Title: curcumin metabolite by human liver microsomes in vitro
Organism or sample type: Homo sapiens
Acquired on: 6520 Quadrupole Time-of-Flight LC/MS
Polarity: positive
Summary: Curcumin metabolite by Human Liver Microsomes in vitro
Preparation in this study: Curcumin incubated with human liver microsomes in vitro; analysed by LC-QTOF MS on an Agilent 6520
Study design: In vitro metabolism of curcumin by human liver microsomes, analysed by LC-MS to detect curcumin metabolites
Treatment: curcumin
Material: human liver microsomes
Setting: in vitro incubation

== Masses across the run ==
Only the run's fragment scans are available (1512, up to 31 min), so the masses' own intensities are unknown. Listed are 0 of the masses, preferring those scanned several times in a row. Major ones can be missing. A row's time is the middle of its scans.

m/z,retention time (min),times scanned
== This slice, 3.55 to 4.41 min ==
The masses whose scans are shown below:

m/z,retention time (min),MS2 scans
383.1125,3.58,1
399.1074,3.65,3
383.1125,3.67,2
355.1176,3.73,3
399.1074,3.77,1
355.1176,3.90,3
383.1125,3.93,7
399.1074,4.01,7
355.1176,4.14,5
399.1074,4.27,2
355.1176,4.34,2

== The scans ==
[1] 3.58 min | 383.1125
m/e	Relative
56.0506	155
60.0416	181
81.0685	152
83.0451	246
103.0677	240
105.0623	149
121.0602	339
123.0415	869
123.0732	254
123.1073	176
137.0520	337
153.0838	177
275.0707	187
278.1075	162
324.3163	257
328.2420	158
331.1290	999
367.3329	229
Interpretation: Tentative composition C21H19O7+. Much of the strong signal is not assigned to this ion.

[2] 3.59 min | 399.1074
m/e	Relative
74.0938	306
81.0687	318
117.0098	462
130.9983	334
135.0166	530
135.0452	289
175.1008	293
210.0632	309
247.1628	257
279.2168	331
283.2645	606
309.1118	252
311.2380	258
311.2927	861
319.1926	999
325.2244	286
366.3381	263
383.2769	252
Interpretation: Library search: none. Formula: undetermined.

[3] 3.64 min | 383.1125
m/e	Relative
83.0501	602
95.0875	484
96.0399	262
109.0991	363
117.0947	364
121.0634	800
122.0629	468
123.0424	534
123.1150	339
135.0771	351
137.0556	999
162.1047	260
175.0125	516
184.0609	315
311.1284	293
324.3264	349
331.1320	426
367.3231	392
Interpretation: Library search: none. Formula: undetermined.

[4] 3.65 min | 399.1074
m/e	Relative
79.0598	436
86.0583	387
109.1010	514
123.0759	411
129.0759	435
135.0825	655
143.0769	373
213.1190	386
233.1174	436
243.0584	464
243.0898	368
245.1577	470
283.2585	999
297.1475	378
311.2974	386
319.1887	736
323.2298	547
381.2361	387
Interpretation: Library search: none. Formula: undetermined. Small ions: 109.1010 C8H13+.

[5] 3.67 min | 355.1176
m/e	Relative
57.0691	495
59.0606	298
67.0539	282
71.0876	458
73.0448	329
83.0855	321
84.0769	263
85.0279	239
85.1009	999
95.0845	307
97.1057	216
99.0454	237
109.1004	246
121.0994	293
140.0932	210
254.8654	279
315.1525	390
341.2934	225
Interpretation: Tentative composition C20H19O6+. Much of the strong signal is not assigned to this ion.

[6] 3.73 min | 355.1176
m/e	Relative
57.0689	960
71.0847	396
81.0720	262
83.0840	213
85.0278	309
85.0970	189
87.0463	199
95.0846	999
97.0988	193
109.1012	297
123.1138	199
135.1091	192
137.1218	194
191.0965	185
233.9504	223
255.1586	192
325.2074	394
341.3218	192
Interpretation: Tentative composition C20H19O6+. Much of the strong signal is not assigned to this ion.

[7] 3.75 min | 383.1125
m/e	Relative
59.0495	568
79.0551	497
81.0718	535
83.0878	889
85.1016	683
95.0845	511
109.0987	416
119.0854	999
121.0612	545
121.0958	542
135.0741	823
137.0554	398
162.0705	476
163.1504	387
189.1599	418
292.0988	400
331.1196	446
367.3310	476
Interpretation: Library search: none. Formula: undetermined. Small ions: 119.0854 C9H11+, 95.0845 C7H11+, 85.1016 C6H13+, 59.0495 C3H7O+.

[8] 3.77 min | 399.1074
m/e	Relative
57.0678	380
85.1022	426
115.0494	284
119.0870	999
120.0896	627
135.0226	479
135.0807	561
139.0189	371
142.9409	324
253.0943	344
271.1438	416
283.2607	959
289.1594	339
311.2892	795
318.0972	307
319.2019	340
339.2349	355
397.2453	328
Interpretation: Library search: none. Formula: undetermined. Small ions: 135.0807 C9H11O+, 115.0494 C4H7N2O2+.

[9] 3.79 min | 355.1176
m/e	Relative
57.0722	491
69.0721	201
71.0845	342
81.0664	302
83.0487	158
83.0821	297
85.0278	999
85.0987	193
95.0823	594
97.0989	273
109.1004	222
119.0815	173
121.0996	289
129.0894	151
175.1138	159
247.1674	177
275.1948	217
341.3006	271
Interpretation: Tentative composition C20H19O6+. Much of the strong signal is not assigned to this ion.

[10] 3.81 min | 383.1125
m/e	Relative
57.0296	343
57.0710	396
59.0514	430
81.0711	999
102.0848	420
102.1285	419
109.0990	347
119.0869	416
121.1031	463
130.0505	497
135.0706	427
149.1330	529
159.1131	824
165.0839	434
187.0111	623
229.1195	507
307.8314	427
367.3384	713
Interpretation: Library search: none. Formula: undetermined. Small ions: 149.1330 C11H17+, 130.0505 C5H8NO3+.

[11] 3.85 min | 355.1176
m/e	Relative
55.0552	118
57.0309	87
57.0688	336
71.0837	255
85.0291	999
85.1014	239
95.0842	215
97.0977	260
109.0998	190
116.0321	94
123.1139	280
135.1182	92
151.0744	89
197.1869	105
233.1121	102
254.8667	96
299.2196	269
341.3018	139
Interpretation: Tentative composition C20H19O6+. A better scan would help confirm this.

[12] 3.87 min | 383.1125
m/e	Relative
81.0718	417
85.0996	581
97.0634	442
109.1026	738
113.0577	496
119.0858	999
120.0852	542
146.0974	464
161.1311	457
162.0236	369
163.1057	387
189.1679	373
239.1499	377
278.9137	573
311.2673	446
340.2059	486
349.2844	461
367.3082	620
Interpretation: Tentative composition C21H19O7+. Much of the strong signal is not assigned to this ion.

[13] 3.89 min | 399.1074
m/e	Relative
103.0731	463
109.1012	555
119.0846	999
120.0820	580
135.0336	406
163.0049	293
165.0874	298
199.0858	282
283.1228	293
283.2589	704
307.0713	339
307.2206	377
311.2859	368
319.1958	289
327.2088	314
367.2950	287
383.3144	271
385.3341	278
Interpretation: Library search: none. Formula: undetermined. Small ions: 119.0846 C9H11+, 109.1012 C8H13+.

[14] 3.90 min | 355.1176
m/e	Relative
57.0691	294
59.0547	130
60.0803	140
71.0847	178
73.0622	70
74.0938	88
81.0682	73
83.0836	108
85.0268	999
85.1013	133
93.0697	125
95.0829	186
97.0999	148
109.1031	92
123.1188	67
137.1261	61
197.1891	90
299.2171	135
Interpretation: Tentative composition C20H19O6+. A better scan would help confirm this. Much of the strong signal is not assigned to this ion.

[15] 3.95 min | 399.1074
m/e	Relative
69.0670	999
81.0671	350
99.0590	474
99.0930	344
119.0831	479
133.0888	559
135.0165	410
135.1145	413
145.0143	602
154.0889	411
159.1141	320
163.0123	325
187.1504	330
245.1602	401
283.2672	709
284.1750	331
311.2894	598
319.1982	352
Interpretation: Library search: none. Formula: undetermined.

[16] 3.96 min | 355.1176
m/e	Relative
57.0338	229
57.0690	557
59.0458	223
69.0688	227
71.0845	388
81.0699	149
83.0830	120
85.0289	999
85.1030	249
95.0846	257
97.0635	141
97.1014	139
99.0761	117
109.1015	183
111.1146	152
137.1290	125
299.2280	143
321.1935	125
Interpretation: Tentative composition C20H19O6+.
Peaks: 109.1015 C8H13+; 95.0846 C7H11+; 85.0289 C4H5O2+; 81.0699 C6H9+; 71.0845 C5H11+; 69.0688 C5H9+; 57.0690 C4H9+; 57.0338 C3H5O+

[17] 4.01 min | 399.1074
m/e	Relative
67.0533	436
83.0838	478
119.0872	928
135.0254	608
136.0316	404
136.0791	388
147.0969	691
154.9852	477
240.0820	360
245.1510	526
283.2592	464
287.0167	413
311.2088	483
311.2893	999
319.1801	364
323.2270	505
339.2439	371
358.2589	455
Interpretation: Tentative composition C21H19O8+. Much of the strong signal is not assigned to this ion.

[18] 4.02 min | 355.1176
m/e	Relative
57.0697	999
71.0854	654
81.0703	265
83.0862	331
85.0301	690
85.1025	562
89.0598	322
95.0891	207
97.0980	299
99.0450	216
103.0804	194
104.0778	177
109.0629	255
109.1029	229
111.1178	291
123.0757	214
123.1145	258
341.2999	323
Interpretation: Tentative composition C20H19O6+. Much of the strong signal is not assigned to this ion.

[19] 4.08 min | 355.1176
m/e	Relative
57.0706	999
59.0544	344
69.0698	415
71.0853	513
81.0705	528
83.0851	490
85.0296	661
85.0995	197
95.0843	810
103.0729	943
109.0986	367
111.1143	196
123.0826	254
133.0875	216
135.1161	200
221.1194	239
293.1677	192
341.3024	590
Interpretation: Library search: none. Formula: undetermined. Small ions: 135.1161 C10H15+, 83.0851 C6H11+, 81.0705 C6H9+, 71.0853 C5H11+, 69.0698 C5H9+, 57.0706 C4H9+.

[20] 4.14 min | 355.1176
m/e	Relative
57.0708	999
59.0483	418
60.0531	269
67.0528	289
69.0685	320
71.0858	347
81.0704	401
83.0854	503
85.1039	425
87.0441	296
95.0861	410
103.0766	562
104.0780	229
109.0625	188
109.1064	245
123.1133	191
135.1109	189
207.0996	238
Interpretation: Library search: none. Formula: undetermined. Small ions: 95.0861 C7H11+, 87.0441 C4H7O2+, 83.0854 C6H11+, 81.0704 C6H9+, 71.0858 C5H11+, 59.0483 C3H7O+.

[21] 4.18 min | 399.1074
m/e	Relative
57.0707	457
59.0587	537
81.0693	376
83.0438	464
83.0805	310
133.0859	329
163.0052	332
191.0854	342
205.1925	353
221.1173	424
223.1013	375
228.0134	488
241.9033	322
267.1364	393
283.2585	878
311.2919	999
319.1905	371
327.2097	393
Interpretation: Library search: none. Formula: undetermined. Small ions: 133.0859 C6H13O3+, 81.0693 C6H9+, 57.0707 C4H9+. Often a marker: 133.0859 (polyethylene glycol unit); isomers are possible.

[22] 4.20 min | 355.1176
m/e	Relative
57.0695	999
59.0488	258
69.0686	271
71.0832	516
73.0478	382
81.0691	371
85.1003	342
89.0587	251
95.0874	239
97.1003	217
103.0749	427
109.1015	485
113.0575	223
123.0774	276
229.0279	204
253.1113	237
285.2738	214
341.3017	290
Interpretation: Tentative composition C20H19O6+. Much of the strong signal is not assigned to this ion.

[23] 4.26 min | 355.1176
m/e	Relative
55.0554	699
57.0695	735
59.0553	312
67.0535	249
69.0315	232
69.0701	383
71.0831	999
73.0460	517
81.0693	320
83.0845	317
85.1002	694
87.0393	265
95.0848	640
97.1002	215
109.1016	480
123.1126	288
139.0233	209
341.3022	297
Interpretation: Tentative composition C20H19O6+. Much of the strong signal is not assigned to this ion.

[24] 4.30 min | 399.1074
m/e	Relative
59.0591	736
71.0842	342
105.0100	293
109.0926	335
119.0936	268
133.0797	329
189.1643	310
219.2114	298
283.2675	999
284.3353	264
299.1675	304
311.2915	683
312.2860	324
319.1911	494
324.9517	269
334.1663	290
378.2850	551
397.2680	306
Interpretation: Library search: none. Formula: undetermined.

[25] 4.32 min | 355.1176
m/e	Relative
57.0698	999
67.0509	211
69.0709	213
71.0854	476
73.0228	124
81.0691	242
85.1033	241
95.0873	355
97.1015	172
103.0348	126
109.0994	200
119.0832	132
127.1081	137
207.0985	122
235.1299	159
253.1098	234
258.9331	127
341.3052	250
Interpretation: Tentative composition C20H19O6+. Much of the strong signal is not assigned to this ion.

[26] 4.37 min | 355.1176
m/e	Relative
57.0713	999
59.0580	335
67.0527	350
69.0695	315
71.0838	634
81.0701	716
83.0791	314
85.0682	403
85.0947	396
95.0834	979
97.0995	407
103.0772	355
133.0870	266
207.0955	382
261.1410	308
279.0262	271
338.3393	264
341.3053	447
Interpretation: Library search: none. Formula: undetermined. Small ions: 81.0701 C6H9+, 69.0695 C5H9+.

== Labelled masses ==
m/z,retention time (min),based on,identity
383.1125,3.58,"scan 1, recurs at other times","tentatively C21H19O7+ (the spectrum may be mixed) (perhaps background, or a peak's tail)"
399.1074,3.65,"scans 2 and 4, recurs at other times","not assigned (perhaps background, or a peak's tail)"
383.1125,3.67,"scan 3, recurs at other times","not assigned (perhaps background, or a peak's tail)"
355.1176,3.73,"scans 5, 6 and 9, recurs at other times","tentatively C20H19O6+ (the spectrum may be mixed) (perhaps background, or a peak's tail)"
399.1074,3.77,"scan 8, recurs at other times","not assigned (perhaps background, or a peak's tail)"
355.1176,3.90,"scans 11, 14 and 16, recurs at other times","tentatively C20H19O6+ (perhaps background, or a peak's tail)"
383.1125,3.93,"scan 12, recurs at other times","tentatively C21H19O7+ (the spectrum may be mixed) (perhaps background, or a peak's tail)"
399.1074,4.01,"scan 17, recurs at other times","tentatively C21H19O8+ (the spectrum may be mixed) (perhaps background, or a peak's tail)"
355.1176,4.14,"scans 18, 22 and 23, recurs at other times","tentatively C20H19O6+ (the spectrum may be mixed) (perhaps background, or a peak's tail)"
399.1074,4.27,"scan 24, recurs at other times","not assigned (perhaps background, or a peak's tail)"
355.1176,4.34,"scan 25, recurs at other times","tentatively C20H19O6+ (the spectrum may be mixed) (perhaps background, or a peak's tail)"